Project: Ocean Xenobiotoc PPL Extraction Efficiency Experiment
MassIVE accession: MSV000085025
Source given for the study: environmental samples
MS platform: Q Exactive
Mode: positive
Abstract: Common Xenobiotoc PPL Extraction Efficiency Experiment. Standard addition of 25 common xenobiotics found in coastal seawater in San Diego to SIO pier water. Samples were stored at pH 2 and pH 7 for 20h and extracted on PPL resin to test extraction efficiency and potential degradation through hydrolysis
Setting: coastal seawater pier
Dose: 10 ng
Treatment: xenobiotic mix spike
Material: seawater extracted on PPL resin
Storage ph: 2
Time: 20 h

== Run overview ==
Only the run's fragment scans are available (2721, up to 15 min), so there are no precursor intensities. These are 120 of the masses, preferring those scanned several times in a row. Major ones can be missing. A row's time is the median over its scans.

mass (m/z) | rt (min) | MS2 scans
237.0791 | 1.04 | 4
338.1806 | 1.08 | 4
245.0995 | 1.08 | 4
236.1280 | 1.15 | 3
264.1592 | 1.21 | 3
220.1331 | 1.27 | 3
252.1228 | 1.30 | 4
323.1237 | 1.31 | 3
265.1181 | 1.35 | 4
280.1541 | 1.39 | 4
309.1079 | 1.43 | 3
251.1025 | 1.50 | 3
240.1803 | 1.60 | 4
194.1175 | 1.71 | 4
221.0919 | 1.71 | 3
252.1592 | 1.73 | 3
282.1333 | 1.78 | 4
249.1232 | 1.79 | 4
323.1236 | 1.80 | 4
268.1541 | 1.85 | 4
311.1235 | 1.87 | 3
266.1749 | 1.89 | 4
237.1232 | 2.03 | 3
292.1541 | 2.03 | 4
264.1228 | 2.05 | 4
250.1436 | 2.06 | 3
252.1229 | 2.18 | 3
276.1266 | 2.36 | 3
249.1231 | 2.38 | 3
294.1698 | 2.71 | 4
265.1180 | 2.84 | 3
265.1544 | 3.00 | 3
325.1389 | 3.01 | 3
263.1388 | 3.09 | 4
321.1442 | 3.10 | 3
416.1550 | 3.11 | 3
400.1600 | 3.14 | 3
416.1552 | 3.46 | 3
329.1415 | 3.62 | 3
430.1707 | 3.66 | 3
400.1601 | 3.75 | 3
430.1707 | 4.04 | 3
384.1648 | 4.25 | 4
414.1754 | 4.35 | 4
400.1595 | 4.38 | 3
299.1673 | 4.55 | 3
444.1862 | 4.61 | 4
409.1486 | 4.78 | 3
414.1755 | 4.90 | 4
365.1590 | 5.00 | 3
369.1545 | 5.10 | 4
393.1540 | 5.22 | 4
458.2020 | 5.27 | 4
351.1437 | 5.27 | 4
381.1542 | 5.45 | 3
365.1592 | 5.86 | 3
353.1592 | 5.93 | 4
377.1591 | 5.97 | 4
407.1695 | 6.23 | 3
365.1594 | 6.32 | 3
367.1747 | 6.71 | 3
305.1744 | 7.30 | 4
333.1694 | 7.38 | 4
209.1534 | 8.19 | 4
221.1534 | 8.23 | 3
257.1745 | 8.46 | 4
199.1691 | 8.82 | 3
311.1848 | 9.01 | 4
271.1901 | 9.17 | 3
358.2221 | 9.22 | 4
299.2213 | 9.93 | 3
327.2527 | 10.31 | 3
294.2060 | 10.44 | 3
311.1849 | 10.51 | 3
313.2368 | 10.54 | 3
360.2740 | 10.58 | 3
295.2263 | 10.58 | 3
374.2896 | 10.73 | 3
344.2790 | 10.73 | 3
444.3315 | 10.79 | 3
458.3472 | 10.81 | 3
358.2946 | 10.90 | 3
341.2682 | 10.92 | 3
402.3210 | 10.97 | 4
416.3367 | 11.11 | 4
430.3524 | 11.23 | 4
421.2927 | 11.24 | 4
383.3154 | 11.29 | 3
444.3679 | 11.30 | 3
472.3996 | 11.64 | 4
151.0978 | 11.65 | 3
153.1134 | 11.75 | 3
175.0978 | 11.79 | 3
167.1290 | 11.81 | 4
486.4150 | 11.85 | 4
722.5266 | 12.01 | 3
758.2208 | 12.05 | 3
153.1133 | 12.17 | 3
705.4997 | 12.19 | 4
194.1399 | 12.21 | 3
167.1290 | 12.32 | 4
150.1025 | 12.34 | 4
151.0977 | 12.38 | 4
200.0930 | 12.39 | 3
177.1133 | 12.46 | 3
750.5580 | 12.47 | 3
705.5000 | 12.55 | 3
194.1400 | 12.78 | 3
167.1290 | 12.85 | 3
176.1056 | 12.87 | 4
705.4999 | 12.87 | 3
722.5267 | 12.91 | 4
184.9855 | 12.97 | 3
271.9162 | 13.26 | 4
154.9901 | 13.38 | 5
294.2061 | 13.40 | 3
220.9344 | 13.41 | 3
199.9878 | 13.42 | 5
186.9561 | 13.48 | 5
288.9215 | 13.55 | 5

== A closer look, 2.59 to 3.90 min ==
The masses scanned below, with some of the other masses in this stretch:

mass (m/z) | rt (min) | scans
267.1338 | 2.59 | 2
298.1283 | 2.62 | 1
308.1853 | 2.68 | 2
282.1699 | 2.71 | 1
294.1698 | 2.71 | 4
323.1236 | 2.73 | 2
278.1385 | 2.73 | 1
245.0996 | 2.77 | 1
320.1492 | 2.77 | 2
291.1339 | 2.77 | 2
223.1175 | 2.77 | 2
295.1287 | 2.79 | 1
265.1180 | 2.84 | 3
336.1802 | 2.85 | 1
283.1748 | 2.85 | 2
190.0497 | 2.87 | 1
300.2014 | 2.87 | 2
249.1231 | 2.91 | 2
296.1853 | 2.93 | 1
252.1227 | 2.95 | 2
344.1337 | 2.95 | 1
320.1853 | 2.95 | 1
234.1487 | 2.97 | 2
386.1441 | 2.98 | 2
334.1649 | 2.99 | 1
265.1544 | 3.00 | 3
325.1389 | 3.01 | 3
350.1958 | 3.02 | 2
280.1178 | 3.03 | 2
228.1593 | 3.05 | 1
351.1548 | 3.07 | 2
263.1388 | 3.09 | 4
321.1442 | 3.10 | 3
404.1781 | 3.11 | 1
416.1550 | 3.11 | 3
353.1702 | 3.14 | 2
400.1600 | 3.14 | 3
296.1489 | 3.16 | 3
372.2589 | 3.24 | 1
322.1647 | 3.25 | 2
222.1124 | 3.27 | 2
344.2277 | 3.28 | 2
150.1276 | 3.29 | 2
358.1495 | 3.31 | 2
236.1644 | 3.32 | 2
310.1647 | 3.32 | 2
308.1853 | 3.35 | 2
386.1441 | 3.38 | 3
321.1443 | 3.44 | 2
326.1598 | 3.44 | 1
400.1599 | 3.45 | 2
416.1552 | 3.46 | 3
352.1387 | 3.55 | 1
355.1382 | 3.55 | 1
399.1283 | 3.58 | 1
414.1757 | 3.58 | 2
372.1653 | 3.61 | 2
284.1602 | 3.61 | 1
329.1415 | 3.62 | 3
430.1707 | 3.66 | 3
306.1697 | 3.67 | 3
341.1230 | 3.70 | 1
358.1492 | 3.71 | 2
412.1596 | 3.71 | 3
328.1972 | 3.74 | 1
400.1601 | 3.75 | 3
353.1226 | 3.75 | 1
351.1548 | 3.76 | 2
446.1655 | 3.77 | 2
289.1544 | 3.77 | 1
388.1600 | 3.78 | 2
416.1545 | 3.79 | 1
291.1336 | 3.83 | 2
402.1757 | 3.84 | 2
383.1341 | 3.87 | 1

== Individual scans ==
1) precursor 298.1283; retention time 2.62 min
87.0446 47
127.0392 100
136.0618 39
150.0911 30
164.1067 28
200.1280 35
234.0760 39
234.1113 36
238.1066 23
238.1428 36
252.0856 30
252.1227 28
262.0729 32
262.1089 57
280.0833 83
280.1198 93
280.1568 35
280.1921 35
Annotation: Composition C14H20NO6+; not identified further.

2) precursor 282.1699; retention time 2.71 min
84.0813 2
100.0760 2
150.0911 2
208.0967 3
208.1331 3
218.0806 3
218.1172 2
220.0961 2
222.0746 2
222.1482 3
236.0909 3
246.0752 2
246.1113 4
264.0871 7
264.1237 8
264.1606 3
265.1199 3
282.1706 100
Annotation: C15H24NO4+; most likely C15H23NO4 as [M+H]+. No structure assigned.

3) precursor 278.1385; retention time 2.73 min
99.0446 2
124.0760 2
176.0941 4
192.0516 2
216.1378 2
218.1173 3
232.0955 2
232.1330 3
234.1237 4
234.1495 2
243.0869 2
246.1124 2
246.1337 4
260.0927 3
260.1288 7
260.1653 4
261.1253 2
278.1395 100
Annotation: C15H20NO4+; most likely C15H19NO4 as [M+H]+. No structure assigned.
Assigned peaks: 99.0446: C5H7O2+; 124.0760: C7H10NO+; 216.1378: C14H18NO+; 218.1173: C13H16NO2+; 232.1330: C14H18NO2+; 234.1495: C14H20NO2+; 246.1124: C14H16NO3+; 260.1288: C15H18NO3+; 278.1395: C15H20NO4+ (precursor)

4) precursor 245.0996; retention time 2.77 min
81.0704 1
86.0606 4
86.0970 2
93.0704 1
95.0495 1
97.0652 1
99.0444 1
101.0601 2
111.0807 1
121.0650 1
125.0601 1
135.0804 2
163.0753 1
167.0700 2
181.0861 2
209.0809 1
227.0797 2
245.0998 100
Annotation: Small ions: 135.0804 C9H11O+, 121.0650 C8H9O+, 101.0601 C5H9O2+, 95.0495 C6H7O+, 93.0704 C7H9+, 86.0970 C5H12N+, 86.0606 C4H8NO+, 81.0704 C6H9+. Formula: undetermined. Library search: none.

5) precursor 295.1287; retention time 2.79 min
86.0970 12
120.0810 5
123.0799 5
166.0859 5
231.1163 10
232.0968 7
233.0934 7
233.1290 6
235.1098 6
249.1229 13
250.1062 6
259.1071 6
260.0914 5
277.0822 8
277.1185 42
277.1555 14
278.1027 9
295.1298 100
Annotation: C14H19N2O5+; most likely C14H18N2O5 as [M+H]+. No structure assigned.
Assigned peaks: 86.0970: C5H12N+; 120.0810: C8H10N+; 123.0799: C8H11O+; 166.0859: C9H12NO2+; 232.0968: C13H14NO3+; 233.0934: C12H13N2O3+; 233.1290: C13H17N2O2+; 260.0914: C14H14NO4+; 277.1185: C14H17N2O4+; 278.1027: C14H16NO5+; 295.1298: C14H19N2O5+ (precursor)

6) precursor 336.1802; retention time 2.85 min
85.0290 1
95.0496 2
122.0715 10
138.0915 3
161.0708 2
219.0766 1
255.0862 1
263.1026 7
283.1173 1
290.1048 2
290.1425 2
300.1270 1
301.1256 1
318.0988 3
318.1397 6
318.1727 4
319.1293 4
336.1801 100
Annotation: Best ion formula, uncertain: C18H26NO5+. The call may need more than this one scan.

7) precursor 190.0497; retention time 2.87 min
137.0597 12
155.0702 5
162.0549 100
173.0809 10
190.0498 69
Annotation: Tentatively Kynurenic acid, O=C(O)c1cc(=O)c2ccccc2[nH]1 (C10H7NO3, [M+H]+).
Assigned peaks: 162.0549: C9H8NO2+; 190.0498: C10H8NO3+ (precursor)
Chance of each structure for C10H7NO3 [M+H]+: Kynurenic acid, O=C(O)c1cc(=O)c2ccccc2[nH]1: 0.63; 8-hydroxy-2-quinolinecarboxylic acid, O=C(O)c1ccc2cccc(O)c2n1: 0.06; none of these: 0.31

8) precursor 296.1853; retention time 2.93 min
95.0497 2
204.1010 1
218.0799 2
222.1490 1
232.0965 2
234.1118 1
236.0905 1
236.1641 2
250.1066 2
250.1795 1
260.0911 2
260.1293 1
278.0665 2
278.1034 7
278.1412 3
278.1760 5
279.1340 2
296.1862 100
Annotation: Best ion formula, uncertain: C16H26NO4+.

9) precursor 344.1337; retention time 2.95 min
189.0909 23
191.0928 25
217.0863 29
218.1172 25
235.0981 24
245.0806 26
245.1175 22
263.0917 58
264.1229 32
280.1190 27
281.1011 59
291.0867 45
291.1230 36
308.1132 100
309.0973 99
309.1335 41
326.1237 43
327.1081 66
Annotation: C15H22NO8+; most likely C15H21NO8 as [M+H]+. No structure assigned.
Assigned peaks: 189.0909: C12H13O2+; 191.0928: C8H15O5+; 217.0863: C13H13O3+; 218.1172: C13H16NO2+; 245.0806: C14H13O4+; 263.0917: C14H15O5+; 264.1229: C14H18NO4+; 280.1190: C14H18NO5+; 291.0867: C15H15O6+; 308.1132: C15H18NO6+; 309.0973: C15H17O7+; 326.1237: C15H20NO7+; 327.1081: C15H19O8+

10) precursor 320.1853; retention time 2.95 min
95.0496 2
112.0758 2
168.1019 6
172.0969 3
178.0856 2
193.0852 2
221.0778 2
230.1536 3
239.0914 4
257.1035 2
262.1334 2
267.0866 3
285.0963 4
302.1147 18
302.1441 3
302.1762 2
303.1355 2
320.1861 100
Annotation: Composition C18H26NO4+; not identified further. A better scan would help confirm this.

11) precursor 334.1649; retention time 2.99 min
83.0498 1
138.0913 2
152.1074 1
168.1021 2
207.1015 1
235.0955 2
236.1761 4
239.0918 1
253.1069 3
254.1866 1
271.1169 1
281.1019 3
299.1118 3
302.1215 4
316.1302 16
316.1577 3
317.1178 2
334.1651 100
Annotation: Small ions: 152.1074 C9H14NO+, 138.0913 C8H12NO+, 83.0498 C5H7O+. Formula: undetermined. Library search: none.

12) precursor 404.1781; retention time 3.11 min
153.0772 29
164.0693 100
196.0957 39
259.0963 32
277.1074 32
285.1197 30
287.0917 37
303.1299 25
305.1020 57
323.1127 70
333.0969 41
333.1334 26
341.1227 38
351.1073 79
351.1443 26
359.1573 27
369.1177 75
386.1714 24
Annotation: Likely metal adduct ion.

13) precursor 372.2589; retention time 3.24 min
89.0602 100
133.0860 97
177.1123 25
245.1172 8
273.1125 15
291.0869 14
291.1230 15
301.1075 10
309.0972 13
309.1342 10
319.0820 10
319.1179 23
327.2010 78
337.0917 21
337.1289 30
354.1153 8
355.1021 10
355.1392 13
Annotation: Best ion formula, uncertain: C16H38NO8+. A better scan would help confirm this.

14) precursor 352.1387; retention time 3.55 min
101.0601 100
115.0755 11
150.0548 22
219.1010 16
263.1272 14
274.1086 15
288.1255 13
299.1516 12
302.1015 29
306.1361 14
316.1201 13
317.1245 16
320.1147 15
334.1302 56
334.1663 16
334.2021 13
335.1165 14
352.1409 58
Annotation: C17H22NO7+; most likely C17H21NO7 as [M+H]+. No structure assigned.
Assigned peaks: 101.0601: C5H9O2+; 115.0755: C6H11O2+; 150.0548: C8H8NO2+; 274.1086: C15H16NO4+; 334.1302: C17H20NO6+; 352.1409: C17H22NO7+ (precursor)

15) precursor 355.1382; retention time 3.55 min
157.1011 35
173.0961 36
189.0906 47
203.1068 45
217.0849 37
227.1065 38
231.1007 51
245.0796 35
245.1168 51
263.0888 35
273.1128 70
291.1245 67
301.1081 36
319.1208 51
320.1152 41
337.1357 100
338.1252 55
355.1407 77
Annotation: C17H23O8+; most likely C17H22O8 as [M+H]+. No structure assigned.
Assigned peaks: 157.1011: C12H13+; 173.0961: C12H13O+; 189.0906: C12H13O2+; 203.1068: C13H15O2+; 227.1065: C15H15O2+; 245.1168: C15H17O3+; 273.1128: C16H17O4+; 301.1081: C17H17O5+; 355.1407: C17H23O8+ (precursor)

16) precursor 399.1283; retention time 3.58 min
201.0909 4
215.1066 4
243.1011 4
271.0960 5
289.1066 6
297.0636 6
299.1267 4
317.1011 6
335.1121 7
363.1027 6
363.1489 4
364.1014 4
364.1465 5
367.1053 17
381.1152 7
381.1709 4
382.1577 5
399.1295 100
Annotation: Best ion formula, uncertain: C18H23O10+. This ion alone may not settle the call.

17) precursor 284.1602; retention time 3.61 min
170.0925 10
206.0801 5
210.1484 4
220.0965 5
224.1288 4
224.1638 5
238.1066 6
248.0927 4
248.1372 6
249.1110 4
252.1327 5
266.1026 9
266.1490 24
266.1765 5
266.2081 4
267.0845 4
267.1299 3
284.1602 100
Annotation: Small ions: 170.0925 C7H12N3O2+. Formula: undetermined. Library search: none.

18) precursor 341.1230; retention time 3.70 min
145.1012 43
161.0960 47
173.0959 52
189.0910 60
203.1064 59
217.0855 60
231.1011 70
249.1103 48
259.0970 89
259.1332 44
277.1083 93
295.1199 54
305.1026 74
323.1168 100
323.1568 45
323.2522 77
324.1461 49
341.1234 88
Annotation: C16H21O8+; most likely C16H20O8 as [M+H]+. No structure assigned.
Assigned peaks: 145.1012: C11H13+; 161.0960: C11H13O+; 173.0959: C12H13O+; 189.0910: C12H13O2+; 203.1064: C13H15O2+; 217.0855: C13H13O3+; 259.0970: C15H15O4+; 277.1083: C15H17O5+; 305.1026: C16H17O6+; 341.1234: C16H21O8+ (precursor)

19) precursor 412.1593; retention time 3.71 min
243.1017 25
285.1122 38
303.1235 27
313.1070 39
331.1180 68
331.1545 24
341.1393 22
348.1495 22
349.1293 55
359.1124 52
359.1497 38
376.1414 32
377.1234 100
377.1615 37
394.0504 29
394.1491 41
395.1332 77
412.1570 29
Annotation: C19H26NO9+; most likely C19H22O9 as [M+NH4]+. No structure assigned.
Assigned peaks: 243.1017: C15H15O3+; 285.1122: C17H17O4+; 303.1235: C17H19O5+; 313.1070: C18H17O5+; 331.1180: C18H19O6+; 349.1293: C18H21O7+; 359.1124: C19H19O7+; 377.1234: C19H21O8+; 412.1570: C19H26NO9+ (precursor)

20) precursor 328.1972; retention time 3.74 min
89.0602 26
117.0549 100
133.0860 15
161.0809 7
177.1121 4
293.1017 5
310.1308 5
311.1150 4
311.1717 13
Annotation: [M+NH4]+ of C13H26O8; a weak lead is COC(=O)COCCOCCOCCOCCOCCO or something close to it.
Assigned peaks: 89.0602: C4H9O2+; 117.0549: C5H9O3+; 161.0809: C7H13O4+; 177.1121: C8H17O4+; 311.1717: C13H27O8+
Chance of each structure for C13H26O8 [M+NH4]+: COC(=O)COCCOCCOCCOCCOCCO: 0.24; none of these: 0.76

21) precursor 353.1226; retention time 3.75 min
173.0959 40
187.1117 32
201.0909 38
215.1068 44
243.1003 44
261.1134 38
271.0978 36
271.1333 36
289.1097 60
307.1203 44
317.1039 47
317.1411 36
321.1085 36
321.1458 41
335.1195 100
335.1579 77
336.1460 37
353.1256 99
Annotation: Best ion formula, uncertain: C17H21O8+.

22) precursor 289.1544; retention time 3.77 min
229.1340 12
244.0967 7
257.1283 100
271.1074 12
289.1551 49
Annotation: Tentatively COC(=O)c1ccc(C)cc1C1=NC(C)(C(C)C)C(=O)N1 (C16H20N2O3, [M+H]+).
Assigned peaks: 229.1340: C14H17N2O+; 244.0967: C14H14NO3+; 257.1283: C15H17N2O2+; 289.1551: C16H21N2O3+ (precursor)
Chance of each structure for C16H20N2O3 [M+H]+: COC(=O)c1ccc(C)cc1C1=NC(C)(C(C)C)C(=O)N1: 0.60; Imazamethabenz methyl (meta), COC(=O)c1cc(C)ccc1C1=NC(C)(C(C)C)C(=O)N1: 0.16; Rollipyrrole, C=CC1=C(C)C(=O)NC1(C=C1NC(=O)C(CC)=C1C)OC: 0.06; CCC1=C(C)C(=O)NC1=Cc1[nH]c(C)c(C(=O)OC)c1C: 0.04; none of these: 0.14

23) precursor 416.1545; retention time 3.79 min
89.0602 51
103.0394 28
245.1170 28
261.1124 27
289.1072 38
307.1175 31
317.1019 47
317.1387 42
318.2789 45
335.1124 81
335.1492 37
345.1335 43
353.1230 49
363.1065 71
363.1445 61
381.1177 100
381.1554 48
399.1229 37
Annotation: C18H26NO10+; most likely C18H22O10 as [M+NH4]+. No structure assigned.
Assigned peaks: 89.0602: C4H9O2+; 103.0394: C4H7O3+; 245.1170: C15H17O3+; 261.1124: C15H17O4+; 289.1072: C16H17O5+; 307.1175: C16H19O6+; 317.1019: C17H17O6+; 335.1124: C17H19O7+; 353.1230: C17H21O8+

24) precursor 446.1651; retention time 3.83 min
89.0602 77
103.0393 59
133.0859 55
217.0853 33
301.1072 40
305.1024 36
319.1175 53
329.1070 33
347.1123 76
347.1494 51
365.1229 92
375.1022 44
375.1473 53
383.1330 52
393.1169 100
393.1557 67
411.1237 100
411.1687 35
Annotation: Composition C19H28NO11+; not identified further.

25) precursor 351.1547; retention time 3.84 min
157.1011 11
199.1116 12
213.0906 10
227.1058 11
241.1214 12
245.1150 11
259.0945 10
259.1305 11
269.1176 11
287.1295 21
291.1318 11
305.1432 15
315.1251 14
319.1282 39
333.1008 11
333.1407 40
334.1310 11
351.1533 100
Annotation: Small ions: 157.1011 C12H13+. Formula: undetermined. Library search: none.

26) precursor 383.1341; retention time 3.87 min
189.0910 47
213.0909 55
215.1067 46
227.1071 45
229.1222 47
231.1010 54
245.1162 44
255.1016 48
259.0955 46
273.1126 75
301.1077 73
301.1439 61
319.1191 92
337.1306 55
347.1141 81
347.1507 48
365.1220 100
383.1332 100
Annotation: C18H23O9+; most likely C18H22O9 as [M+H]+. No structure assigned.
Assigned peaks: 189.0910: C12H13O2+; 213.0909: C14H13O2+; 215.1067: C14H15O2+; 227.1071: C15H15O2+; 229.1222: C15H17O2+; 255.1016: C16H15O3+; 273.1126: C16H17O4+; 301.1077: C17H17O5+; 319.1191: C17H19O6+; 347.1141: C18H19O7+; 383.1332: C18H23O9+ (precursor)

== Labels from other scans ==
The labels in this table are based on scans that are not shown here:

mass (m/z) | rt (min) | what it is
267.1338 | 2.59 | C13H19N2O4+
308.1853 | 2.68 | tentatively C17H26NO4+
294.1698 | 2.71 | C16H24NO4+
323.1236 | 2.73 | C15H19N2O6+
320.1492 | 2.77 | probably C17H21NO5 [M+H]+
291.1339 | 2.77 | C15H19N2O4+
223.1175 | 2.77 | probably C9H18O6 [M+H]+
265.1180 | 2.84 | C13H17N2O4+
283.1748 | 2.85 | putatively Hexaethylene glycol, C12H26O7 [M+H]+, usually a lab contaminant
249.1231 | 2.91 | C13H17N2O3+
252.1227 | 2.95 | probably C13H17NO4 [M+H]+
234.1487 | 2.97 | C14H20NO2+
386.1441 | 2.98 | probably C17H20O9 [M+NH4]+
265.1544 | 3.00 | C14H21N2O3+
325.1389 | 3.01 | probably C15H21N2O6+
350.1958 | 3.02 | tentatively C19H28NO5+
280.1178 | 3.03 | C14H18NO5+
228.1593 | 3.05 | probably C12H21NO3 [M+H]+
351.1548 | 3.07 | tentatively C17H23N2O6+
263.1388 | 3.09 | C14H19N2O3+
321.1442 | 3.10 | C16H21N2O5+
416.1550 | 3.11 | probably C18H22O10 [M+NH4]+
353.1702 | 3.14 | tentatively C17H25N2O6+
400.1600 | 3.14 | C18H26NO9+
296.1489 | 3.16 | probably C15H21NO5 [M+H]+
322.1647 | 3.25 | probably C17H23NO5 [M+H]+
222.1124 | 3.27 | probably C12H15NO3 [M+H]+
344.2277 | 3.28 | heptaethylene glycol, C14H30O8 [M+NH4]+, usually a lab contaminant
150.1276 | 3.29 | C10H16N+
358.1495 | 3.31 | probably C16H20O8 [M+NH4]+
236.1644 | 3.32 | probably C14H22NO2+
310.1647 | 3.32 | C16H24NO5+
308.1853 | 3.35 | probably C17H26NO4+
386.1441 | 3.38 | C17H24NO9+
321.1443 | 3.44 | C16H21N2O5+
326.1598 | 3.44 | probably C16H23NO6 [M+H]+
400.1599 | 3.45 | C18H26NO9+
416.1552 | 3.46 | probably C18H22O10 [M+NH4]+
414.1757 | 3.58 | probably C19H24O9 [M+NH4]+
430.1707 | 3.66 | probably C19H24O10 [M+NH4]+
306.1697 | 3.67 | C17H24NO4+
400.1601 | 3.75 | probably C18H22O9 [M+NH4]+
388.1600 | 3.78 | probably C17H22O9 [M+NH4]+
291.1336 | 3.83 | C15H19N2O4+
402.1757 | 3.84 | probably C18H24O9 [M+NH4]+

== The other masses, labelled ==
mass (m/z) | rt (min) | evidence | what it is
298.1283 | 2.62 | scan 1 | probably C14H20NO6+
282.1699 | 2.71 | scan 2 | probably C15H23NO4 [M+H]+
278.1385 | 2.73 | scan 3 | probably C15H19NO4 [M+H]+
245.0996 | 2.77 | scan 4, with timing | probably [M+Na]+ of the molecule that gives 223.1175 (C9H18O6)
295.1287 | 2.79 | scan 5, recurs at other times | probably C14H18N2O5 [M+H]+ (perhaps background, or a peak's tail)
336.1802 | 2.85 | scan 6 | tentatively C18H26NO5+
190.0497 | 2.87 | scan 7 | tentatively Kynurenic acid, C10H7NO3 [M+H]+
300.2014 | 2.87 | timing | probably [M+NH4]+ of the molecule that gives 283.1748 (putatively Hexaethylene glycol), usually a lab contaminant
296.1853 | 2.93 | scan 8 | tentatively C16H26NO4+
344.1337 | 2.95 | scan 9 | probably C15H21NO8 [M+H]+
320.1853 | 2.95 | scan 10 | probably C18H26NO4+
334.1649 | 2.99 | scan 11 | unknown
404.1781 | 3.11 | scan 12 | probably a metal adduct ion
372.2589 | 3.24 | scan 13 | tentatively C16H38NO8+
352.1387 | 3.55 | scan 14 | probably C17H21NO7 [M+H]+
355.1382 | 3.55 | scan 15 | probably C17H22O8 [M+H]+
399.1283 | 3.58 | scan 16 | tentatively C18H23O10+
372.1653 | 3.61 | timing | probably [M+NH4]+ of the molecule that gives 355.1382 (C17H22O8)
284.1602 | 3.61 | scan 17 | unknown
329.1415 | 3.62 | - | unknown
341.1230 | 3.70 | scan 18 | probably C16H20O8 [M+H]+
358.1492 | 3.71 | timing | probably [M+NH4]+ of the molecule that gives 341.1230 (C16H20O8)
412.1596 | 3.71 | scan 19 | probably C19H22O9 [M+NH4]+
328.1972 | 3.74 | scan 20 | tentatively COC(=O)COCCOCCOCCOCCOCCO or an isomer, C13H26O8 [M+NH4]+, usually a lab contaminant
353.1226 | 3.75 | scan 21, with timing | probably [M+H-H2O]+ of the molecule that gives 388.1600 (C17H22O9)
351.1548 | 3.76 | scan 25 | unknown
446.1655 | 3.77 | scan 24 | probably C19H28NO11+
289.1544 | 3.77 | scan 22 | tentatively COC(=O)c1ccc(C)cc1C1=NC(C)(C(C)C)C(=O)N1, C16H20N2O3 [M+H]+
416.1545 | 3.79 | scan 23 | probably C18H22O10 [M+NH4]+
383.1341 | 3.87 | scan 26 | probably C18H22O9 [M+H]+

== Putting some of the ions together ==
- At 2.77 min, 2 masses probably come from one molecule, C9H18O6: 223.1175 [M+H]+ and 245.0996 [M+Na]+.
- At 2.85 min, 2 masses probably come from one molecule, putatively Hexaethylene glycol (C12H26O7), usually a lab contaminant: 283.1748 [M+H]+ and 300.2014 [M+NH4]+.
- At 3.55 min, 2 masses probably come from one molecule, C17H22O8: 355.1382 [M+H]+ and 372.1653 [M+NH4]+.
- At 3.70 min, 2 masses probably come from one molecule, C16H20O8: 341.1230 [M+H]+ and 358.1492 [M+NH4]+.
- At 3.78 min, 2 masses probably come from one molecule, C17H22O9: 388.1600 [M+NH4]+ and 353.1226 [M+H-H2O]+.